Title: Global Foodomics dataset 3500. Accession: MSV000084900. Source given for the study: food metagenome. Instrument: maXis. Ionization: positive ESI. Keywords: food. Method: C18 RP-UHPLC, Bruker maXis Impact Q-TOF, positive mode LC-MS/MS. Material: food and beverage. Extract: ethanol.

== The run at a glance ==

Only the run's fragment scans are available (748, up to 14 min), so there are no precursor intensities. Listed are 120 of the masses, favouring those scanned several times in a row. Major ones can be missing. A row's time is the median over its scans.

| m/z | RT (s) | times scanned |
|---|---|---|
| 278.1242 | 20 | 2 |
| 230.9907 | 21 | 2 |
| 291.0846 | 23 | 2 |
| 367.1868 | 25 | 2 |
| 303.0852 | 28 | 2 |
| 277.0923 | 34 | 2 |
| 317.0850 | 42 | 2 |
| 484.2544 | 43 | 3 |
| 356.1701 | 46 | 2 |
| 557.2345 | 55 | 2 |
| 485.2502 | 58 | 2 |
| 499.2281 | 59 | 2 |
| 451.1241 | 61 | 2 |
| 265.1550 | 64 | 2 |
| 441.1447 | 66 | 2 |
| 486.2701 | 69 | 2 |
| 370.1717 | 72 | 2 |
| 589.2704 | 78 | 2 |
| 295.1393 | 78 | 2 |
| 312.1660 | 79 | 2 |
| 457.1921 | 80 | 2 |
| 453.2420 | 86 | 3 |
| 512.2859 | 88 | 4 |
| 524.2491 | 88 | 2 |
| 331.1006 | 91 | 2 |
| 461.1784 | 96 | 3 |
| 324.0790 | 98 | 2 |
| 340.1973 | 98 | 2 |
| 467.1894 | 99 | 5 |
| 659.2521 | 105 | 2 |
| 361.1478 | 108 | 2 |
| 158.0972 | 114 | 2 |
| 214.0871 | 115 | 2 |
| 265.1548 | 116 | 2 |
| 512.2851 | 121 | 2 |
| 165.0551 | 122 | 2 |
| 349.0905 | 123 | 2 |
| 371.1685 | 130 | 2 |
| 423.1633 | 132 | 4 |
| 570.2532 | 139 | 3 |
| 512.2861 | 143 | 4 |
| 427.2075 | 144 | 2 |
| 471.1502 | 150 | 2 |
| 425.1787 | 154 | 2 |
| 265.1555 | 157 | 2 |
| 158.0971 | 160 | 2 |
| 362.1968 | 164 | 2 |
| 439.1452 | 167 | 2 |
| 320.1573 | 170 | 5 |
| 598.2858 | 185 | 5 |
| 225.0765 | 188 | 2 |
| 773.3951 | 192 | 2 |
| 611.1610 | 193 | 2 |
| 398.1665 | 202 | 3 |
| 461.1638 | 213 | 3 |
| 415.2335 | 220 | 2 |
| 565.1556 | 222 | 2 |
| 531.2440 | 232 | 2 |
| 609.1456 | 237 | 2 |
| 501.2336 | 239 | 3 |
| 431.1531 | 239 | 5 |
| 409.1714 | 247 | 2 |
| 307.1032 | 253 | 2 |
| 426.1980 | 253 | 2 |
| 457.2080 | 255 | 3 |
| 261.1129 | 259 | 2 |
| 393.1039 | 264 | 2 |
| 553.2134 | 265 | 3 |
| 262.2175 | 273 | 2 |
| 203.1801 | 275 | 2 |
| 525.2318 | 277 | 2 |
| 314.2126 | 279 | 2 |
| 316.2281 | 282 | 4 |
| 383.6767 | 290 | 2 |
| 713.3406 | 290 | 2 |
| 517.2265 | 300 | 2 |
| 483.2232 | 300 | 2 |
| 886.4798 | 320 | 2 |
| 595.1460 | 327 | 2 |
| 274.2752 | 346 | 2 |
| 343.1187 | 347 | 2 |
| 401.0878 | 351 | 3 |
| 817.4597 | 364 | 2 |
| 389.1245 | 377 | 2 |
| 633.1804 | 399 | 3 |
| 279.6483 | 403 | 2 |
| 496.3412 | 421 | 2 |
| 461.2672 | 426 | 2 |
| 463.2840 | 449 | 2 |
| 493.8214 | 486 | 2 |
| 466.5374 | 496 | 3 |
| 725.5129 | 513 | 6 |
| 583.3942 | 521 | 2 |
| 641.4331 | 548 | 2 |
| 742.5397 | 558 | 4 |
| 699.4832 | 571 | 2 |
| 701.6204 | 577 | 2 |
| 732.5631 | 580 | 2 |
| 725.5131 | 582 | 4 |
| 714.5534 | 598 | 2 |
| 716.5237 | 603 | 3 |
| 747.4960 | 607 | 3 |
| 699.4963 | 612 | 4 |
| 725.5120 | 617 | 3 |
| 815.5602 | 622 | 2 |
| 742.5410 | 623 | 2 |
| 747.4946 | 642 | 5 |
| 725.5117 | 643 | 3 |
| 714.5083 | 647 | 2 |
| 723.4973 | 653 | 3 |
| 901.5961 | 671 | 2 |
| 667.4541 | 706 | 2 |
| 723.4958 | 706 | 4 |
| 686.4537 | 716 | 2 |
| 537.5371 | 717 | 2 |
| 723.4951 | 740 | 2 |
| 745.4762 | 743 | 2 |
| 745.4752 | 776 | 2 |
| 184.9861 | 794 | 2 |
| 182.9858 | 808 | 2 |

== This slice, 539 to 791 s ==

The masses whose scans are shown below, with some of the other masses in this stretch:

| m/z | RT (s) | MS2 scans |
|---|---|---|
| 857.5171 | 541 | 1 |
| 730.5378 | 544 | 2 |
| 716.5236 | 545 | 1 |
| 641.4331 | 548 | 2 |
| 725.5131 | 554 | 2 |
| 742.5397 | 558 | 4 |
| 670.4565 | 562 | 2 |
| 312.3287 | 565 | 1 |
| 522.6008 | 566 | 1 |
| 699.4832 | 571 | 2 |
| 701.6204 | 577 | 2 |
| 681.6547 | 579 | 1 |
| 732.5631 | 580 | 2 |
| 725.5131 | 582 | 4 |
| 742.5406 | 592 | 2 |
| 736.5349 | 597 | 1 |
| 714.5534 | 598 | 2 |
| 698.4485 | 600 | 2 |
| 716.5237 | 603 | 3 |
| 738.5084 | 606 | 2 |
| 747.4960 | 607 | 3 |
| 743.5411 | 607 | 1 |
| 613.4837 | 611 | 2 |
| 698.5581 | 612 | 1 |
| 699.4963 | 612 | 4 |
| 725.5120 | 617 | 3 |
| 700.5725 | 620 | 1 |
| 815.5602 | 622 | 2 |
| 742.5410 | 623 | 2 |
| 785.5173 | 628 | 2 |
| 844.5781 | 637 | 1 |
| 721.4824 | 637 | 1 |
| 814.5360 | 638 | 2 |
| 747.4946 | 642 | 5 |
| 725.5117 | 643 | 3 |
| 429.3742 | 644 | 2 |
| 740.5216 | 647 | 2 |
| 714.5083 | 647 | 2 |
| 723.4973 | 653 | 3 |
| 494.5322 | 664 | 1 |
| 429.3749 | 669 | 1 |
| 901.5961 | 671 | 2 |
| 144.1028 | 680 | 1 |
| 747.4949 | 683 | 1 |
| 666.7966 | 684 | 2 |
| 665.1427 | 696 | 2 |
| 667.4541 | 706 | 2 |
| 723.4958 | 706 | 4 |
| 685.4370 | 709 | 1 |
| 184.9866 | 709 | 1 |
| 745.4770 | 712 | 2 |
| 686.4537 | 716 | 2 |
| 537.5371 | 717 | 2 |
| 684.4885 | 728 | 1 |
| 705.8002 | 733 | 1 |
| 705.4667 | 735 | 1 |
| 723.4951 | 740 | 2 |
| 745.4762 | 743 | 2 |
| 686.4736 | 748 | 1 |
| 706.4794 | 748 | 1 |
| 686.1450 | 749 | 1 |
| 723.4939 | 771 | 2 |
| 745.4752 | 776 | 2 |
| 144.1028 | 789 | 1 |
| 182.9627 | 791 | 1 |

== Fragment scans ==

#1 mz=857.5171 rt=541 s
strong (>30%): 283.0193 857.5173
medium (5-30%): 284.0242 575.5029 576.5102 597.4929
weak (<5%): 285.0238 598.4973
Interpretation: C43H79NaO13P+; most likely C43H79O13P as [M+Na]+. No structure assigned. Class: Glycerophospholipids.
Assigned peaks:
283.0193: C6H13NaO9P+
597.4929: C39H65O4+
857.5173: precursor

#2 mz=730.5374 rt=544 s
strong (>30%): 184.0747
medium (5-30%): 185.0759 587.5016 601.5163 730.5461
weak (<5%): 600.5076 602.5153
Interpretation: Lipid: PC 32:2 (C40H76NO8P, [M+H]+).
Assigned peaks:
184.0747: C5H15NO4P+
602.5153: C38H68NO4+
730.5461: precursor

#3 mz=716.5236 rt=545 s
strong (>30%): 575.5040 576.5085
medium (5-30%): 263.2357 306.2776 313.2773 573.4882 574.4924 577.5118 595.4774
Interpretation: Level 3: PE 34:2 | C39H74NO8P | [M+H]+.
Assigned peaks:
573.4882: C37H65O4+
575.5040: C37H67O4+ (C2H8NO4P lost)

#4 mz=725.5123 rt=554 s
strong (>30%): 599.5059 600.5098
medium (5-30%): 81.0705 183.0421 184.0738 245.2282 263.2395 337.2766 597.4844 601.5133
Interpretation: C41H74O8P+; most likely C41H73O8P as [M+H]+. No structure assigned.
Assigned peaks:
81.0705: C6H9+
183.0421: C5H12O5P+
245.2282: C18H29+
337.2766: C21H37O3+
599.5059: C39H67O4+ (C2H7O4P lost)

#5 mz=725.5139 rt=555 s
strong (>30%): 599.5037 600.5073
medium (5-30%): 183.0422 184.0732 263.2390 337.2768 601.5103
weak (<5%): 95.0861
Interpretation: C41H74O8P+; most likely C41H73O8P as [M+H]+. No structure assigned.
Assigned peaks:
95.0861: C7H11+
183.0422: C5H12O5P+
263.2390: C18H31O+
337.2768: C21H37O3+
599.5037: C39H67O4+ (C2H7O4P lost)

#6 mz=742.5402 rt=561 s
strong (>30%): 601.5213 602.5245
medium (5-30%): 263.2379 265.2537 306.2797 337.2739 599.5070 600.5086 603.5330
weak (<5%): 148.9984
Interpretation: PE 36:3, C41H76NO8P, [M+H]+; phosphatidylethanolamine by its class-specific fragments.
Assigned peaks:
263.2379: C18H31O+
265.2537: C18H33O+
306.2797: C20H36NO+
337.2739: C21H37O3+
599.5070: C39H67O4+
601.5213: C39H69O4+ (C2H8NO4P lost)

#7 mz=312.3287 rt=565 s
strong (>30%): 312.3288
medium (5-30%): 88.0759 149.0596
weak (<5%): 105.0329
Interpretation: C20H42NO+; most likely C20H41NO as [M+H]+. No structure assigned. This scan alone may not settle the call.
Assigned peaks:
88.0759: C4H10NO+
312.3288: precursor

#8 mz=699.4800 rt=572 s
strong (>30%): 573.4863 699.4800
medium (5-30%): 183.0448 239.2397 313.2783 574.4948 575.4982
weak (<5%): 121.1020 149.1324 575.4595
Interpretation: By mass alone: 149.1324 C11H17+, 121.1020 C9H13+.

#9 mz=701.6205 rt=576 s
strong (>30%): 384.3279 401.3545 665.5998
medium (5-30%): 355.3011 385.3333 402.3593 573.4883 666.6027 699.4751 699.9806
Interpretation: Ion formula probably C44H81N2O4+. Class: Fatty Acyls.
Structure candidates for C44H80N2O4 [M+H]+, most likely first:
CCCCCCC(O)CCCCCCCCCCC(=O)NCc1cccc(CNC(=O)CCCCCCCCCCC(O)CCCCCC)c1: 28%
CCCCCCC(O)CCCCCCCCCCC(=O)NCc1ccc(CNC(=O)CCCCCCCCCCC(O)CCCCCC)cc1: 17%
CCCCCCCC(O)CCCCCCCCCC(=O)NCc1cccc(CNC(=O)CCCCCCCCCC(O)CCCCCCC)c1: 3%
something else: 52%
Assigned peaks:
355.3011: C25H39O+
384.3279: C26H42NO+
401.3545: C26H45N2O+
573.4883: C37H65O4+ (C7H16N2 lost)
665.5998: C44H77N2O2+ (2 H2O lost)

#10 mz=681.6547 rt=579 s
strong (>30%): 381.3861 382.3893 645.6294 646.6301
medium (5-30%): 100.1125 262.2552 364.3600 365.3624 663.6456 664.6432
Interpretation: [M+H]+ of C42H84N2O4; a weak lead is CCCCCCC(O)CCCCCCCCCCC(=O)NCCCCCCNC(=O)CCCCCCCCCCC(O)CCCCCC or something close to it. Class: Fatty Acyls.
Assigned peaks:
100.1125: C6H14N+
262.2552: C18H32N+
364.3600: C24H46NO+
381.3861: C24H49N2O+
645.6294: C42H81N2O2+ (2 H2O lost)
663.6456: C42H83N2O3+ (H2O lost)

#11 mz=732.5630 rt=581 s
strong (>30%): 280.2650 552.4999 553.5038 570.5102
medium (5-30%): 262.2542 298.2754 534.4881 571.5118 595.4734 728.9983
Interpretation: C40H78NO10+; most likely C40H77NO10 as [M+H]+. No structure assigned. Class: Sphingolipids.
Assigned peaks:
262.2542: C18H32N+
280.2650: C18H34NO+
298.2754: C18H36NO2+
534.4881: C34H64NO3+ (C6H14O7 lost)
552.4999: C34H66NO4+ (C6H12O6 lost)
570.5102: C34H68NO5+ (C6H10O5 lost)
571.5118: C38H67O3+

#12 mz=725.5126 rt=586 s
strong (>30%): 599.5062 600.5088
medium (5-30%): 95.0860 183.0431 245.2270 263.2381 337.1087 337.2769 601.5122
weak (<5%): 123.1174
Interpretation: C41H74O8P+; most likely C41H73O8P as [M+H]+. No structure assigned.
Assigned peaks:
95.0860: C7H11+
123.1174: C9H15+
183.0431: C5H12O5P+
245.2270: C18H29+
263.2381: C18H31O+
337.2769: C21H37O3+
599.5062: C39H67O4+ (C2H7O4P lost)

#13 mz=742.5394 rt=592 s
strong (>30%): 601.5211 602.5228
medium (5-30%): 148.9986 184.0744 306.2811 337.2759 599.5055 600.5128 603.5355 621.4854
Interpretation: Ion formula C41H77NO8P+; adduct and structure open. Class: Glycerophospholipids.
Assigned peaks:
184.0744: C5H15NO4P+
306.2811: C20H36NO+
337.2759: C21H37O3+
599.5055: C39H67O4+
600.5128: C35H71NO4P+ (C6H6O4 lost)
601.5211: C39H69O4+ (C2H8NO4P lost)
603.5355: C39H71O4+ (C2H6NO4P lost)
621.4854: C34H70O7P+ (C7H7NO lost)

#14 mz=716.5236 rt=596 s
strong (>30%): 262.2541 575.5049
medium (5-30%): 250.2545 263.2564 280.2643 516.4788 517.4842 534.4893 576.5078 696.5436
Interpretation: Level 3: PE 34:2 | C39H74NO8P | [M+H]+.
Assigned peaks:
250.2545: C17H32N+
262.2541: C18H32N+
280.2643: C18H34NO+
516.4788: C34H62NO2+
534.4893: C34H64NO3+ (C5H11O5P lost)
575.5049: C37H67O4+ (C2H8NO4P lost)

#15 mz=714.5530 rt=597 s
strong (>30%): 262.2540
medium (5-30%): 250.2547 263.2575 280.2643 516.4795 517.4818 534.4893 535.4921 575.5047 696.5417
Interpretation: Tentatively the lipid HexCer 34:2;O3 (C40H75NO9, [M+H]+).
Assigned peaks:
250.2547: C17H32N+
262.2540: C18H32N+
280.2643: C18H34NO+
516.4795: C34H62NO2+ (C6H14O7 lost)
534.4893: C34H64NO3+ (C6H12O6 lost)
575.5047: C37H67O4+ (C3H9NO5 lost)
696.5417: C40H74NO8+ (H2O lost)

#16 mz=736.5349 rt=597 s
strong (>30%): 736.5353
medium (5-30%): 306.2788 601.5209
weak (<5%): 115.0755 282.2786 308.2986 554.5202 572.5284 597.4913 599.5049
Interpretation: Appears at about the same time as scan 15, and together they fit one molecule, C40H75NO9, as [M+H]+ there and [M+Na]+ here. That would make the ion C40H75NNaO9+.
Assigned peaks:
115.0755: C6H11O2+
572.5284: C34H70NO5+ (C6H5NaO4 lost)
597.4913: C39H65O4+
736.5353: precursor

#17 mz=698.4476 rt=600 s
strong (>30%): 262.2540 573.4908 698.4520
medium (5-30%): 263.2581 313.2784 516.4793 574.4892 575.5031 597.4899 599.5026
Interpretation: Not annotated.

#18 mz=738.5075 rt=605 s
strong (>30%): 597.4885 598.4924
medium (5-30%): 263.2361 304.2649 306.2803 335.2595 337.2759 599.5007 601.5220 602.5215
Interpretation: Elutes with scan 14, and together they fit one molecule, C39H74NO8P, as [M+H]+ there and [M+Na]+ here. Likely the lipid PE 34:2 (C39H74NO8P, [M+Na]+). This ion alone may not settle the call.
Assigned peaks:
263.2361: C16H32NaO+
304.2649: C20H34NO+
306.2803: C20H36NO+
335.2595: C21H35O3+
337.2759: C21H37O3+
599.5007: C37H68NaO4+ (C2H6NO4P lost)

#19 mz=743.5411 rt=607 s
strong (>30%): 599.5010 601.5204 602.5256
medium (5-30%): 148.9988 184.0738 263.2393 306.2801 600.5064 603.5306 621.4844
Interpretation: Ion formula probably C41H77NO8P+. What was isolated is the M+1 isotope of that ion.

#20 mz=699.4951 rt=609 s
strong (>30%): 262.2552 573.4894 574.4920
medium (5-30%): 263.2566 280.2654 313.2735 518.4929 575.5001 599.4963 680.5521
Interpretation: [M+H]+ of C39H71O8P: CCC=CCC=CCC=CCCCCCCCC(=O)OC(COC(=O)CCCCCCCCCCCCCCC)COP(=O)(O)OCC, or an isomer much like it. Class: Glycerophospholipids.
Structure candidates for C39H71O8P [M+H]+, most likely first:
CCC=CCC=CCC=CCCCCCCCC(=O)OC(COC(=O)CCCCCCCCCCCCCCC)COP(=O)(O)OCC: 46%
CCCCC=CCCCCCCCC(=O)OCC(COP(=O)(O)OCC)OC(=O)CCCCCCCCCC=CCC=CCCCCC: 4%
CCCCC=CCC=CCCCCCCCC(=O)OC(COC(=O)CCCCCCCC=CCCCCCCC)COP(=O)(O)OCC: 4%
CCC=CCC=CCC=CCCCCCCCC(=O)OCC(COP(=O)(O)OCC)OC(=O)CCCCCCCCCCCCCCC (in silico): 3%
something else: 43%
Assigned peaks:
313.2735: C19H37O3+
573.4894: C37H65O4+ (C2H7O4P lost)

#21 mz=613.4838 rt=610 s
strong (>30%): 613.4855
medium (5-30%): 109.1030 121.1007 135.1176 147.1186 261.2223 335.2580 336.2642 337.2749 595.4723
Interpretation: C39H65O5+; most likely C39H64O5 as [M+H]+. No structure assigned. Class: Glycerolipids.
Assigned peaks:
121.1007: C9H13+
135.1176: C10H15+
261.2223: C18H29O+
335.2580: C21H35O3+
337.2749: C21H37O3+
595.4723: C39H63O4+ (H2O lost)
613.4855: precursor

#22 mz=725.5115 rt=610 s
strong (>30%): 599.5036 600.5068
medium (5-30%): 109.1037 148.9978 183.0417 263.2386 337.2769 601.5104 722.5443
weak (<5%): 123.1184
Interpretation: C41H74O8P+; most likely C41H73O8P as [M+H]+. No structure assigned.
Assigned peaks:
183.0417: C5H12O5P+
263.2386: C18H31O+
337.2769: C21H37O3+
599.5036: C39H67O4+ (C2H7O4P lost)

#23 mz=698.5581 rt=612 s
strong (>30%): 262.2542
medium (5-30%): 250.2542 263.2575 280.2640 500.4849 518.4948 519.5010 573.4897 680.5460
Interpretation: C40H76NO8+; most likely C40H75NO8 as [M+H]+. No structure assigned. Class: Sphingolipids.
Assigned peaks:
250.2542: C17H32N+
262.2542: C18H32N+
280.2640: C18H34NO+
500.4849: C34H62NO+ (C6H14O7 lost)
518.4948: C34H64NO2+ (C6H12O6 lost)
573.4897: C37H65O4+
680.5460: C40H74NO7+ (H2O lost)

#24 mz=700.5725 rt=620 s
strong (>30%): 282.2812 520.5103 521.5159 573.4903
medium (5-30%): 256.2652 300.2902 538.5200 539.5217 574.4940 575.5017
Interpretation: Tentatively the lipid HexCer 34:1;O2 (C40H77NO8, [M+H]+).
Assigned peaks:
256.2652: C16H34NO+
282.2812: C18H36NO+
300.2902: C18H38NO2+
520.5103: C34H66NO2+ (C6H12O6 lost)
538.5200: C34H68NO3+ (C6H10O5 lost)
539.5217: C38H67O+
573.4903: C37H65O4+

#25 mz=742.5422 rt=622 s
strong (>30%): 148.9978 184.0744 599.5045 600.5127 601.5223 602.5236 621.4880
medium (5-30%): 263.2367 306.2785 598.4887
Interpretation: Ion formula probably C41H77NO8P+.
Assigned peaks:
184.0744: C5H15NO4P+
263.2367: C18H31O+
599.5045: C39H67O4+
600.5127: C35H71NO4P+ (C6H6O4 lost)
601.5223: C39H69O4+ (C2H8NO4P lost)
621.4880: C34H70O7P+ (C7H7NO lost)

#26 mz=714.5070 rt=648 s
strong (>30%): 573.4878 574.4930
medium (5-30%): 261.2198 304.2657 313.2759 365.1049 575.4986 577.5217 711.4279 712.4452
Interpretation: phosphatidylethanolamine; PE 34:3; C39H72NO8P; [M+H]+.
Assigned peaks:
304.2657: C20H34NO+
313.2759: C19H37O3+
573.4878: C37H65O4+ (C2H8NO4P lost)
577.5217: C37H69O4+ (C2H4NO4P lost)

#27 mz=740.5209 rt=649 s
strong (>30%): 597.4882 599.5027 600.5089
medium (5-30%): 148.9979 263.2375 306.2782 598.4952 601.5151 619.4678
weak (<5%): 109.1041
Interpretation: PE 36:4, C41H74NO8P, [M+H]+; phosphatidylethanolamine by its class-specific fragments. Sum composition; the individual chains are not resolved.
Assigned peaks:
263.2375: C18H31O+
598.4952: C35H69NO4P+ (C6H6O4 lost)
599.5027: C39H67O4+ (C2H8NO4P lost)

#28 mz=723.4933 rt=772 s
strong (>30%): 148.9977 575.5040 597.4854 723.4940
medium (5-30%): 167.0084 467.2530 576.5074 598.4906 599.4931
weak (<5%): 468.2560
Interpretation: [M+Na]+ of C39H73O8P; a weak lead is CCCCCC=CCC=CCCCCCCCC(=O)OCC(COP(=O)(O)OCC)OC(=O)CCCCCCCCCCCCCCC or something close to it. Class: Glycerophospholipids.
Assigned peaks:
148.9977: C2H7NaO4P+
167.0084: C2H9NaO5P+
467.2530: C23H41NaO6P+
723.4940: precursor

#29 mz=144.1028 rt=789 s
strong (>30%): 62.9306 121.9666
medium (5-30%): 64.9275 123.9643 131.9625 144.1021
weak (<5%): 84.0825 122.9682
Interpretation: Likely inorganic or metal-containing ion.

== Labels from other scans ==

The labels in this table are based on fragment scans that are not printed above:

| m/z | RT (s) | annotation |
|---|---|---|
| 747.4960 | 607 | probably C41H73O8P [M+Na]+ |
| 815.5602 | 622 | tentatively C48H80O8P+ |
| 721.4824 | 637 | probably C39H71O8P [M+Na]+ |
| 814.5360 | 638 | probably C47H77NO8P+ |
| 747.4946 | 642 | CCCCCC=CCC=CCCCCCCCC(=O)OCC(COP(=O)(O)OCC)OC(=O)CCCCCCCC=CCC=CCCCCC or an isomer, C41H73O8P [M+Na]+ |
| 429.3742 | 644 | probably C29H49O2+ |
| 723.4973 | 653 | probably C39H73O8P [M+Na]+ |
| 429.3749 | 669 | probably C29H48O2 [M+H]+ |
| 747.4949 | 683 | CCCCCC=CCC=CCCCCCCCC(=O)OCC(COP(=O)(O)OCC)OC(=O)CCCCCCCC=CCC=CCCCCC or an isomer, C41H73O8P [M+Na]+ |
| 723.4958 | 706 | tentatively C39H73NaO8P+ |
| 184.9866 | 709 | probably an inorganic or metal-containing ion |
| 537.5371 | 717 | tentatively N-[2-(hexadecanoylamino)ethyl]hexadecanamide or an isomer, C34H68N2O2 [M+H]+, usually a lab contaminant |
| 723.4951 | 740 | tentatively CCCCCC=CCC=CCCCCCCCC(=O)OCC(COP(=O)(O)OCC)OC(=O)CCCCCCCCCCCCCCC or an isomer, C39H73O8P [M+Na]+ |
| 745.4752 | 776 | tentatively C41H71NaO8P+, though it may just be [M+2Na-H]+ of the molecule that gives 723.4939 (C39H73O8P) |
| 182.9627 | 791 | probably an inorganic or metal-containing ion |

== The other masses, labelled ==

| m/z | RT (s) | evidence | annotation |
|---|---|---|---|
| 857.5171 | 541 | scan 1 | probably C43H79O13P [M+Na]+ |
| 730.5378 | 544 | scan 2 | PC 32:2, C40H76NO8P [M+H]+ |
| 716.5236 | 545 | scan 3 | PE 34:2, C39H74NO8P [M+H]+ |
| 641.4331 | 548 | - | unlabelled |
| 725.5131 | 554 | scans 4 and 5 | probably C41H73O8P [M+H]+ |
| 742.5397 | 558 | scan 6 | PE 36:3, C41H76NO8P [M+H]+ |
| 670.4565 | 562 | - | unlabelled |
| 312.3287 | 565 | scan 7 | probably C20H41NO [M+H]+ |
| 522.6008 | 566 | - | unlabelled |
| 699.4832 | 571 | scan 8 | unlabelled |
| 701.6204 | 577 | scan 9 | tentatively C44H81N2O4+ |
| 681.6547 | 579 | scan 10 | tentatively CCCCCCC(O)CCCCCCCCCCC(=O)NCCCCCCNC(=O)CCCCCCCCCCC(O)CCCCCC or an isomer, C42H84N2O4 [M+H]+, usually a lab contaminant |
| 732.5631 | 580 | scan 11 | probably C40H77NO10 [M+H]+ |
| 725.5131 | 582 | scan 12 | probably C41H73O8P [M+H]+ |
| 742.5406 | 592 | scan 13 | C41H77NO8P+ |
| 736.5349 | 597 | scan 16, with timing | probably [M+Na]+ of the molecule that gives 714.5534 (tentatively HexCer 34:2;O3) |
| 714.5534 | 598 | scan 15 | tentatively HexCer 34:2;O3, C40H75NO9 [M+H]+ |
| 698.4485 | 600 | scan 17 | unlabelled |
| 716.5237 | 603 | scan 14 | PE 34:2, C39H74NO8P [M+H]+ |
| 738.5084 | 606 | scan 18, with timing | probably [M+Na]+ of the molecule that gives 716.5237 (PE 34:2) |
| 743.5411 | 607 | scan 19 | perhaps an isotope peak of C41H77NO8P+ |
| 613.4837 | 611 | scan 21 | probably C39H64O5 [M+H]+ |
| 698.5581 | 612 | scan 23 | probably C40H75NO8 [M+H]+ |
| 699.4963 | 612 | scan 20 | CCC=CCC=CCC=CCCCCCCCC(=O)OC(COC(=O)CCCCCCCCCCCCCCC)COP(=O)(O)OCC or an isomer, C39H71O8P [M+H]+ |
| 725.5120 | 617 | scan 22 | probably C41H73O8P [M+H]+ |
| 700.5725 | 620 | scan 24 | tentatively HexCer 34:1;O2, C40H77NO8 [M+H]+ |
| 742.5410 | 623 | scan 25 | tentatively C41H77NO8P+ |
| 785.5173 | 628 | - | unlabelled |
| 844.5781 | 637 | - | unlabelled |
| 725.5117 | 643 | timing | probably [M+H]+ of the molecule that gives 747.4946 (C41H73O8P) |
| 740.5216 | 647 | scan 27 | PE 36:4, C41H74NO8P [M+H]+ |
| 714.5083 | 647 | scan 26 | PE 34:3, C39H72NO8P [M+H]+ |
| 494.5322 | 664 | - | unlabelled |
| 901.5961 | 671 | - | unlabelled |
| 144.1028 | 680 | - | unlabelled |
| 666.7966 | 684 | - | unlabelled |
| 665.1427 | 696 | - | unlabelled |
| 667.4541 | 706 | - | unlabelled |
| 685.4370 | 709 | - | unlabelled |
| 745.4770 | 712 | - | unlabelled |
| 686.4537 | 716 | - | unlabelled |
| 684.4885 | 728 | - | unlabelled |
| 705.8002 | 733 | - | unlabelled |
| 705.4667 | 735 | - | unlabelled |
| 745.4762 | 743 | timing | probably [M+2Na-H]+ of the molecule that gives 723.4951 (C39H73O8P) |
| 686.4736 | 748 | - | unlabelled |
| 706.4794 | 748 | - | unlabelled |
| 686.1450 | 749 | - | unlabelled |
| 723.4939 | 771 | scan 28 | tentatively CCCCCC=CCC=CCCCCCCCC(=O)OCC(COP(=O)(O)OCC)OC(=O)CCCCCCCCCCCCCCC or an isomer, C39H73O8P [M+Na]+ |
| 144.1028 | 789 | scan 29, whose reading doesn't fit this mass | unlabelled |

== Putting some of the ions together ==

- At 598 s, 2 masses probably come from one molecule, tentatively HexCer 34:2;O3 (C40H75NO9): 714.5534 [M+H]+ and 736.5349 [M+Na]+.
- At 603 s, 2 masses probably come from one molecule, PE 34:2 (C39H74NO8P): 716.5237 [M+H]+ and 738.5084 [M+Na]+.
- At 642 s, 2 masses probably come from one molecule, CCCCCC=CCC=CCCCCCCCC(=O)OCC(COP(=O)(O)OCC)OC(=O)CCCCCCCC=CCC=CCCCCC or an isomer (C41H73O8P): 747.4946 [M+Na]+ and 725.5117 [M+H]+.
- At 740 s, 2 masses probably come from one molecule, tentatively CCCCCC=CCC=CCCCCCCCC(=O)OCC(COP(=O)(O)OCC)OC(=O)CCCCCCCCCCCCCCC or an isomer (C39H73O8P): 723.4951 [M+Na]+ and 745.4762 [M+2Na-H]+.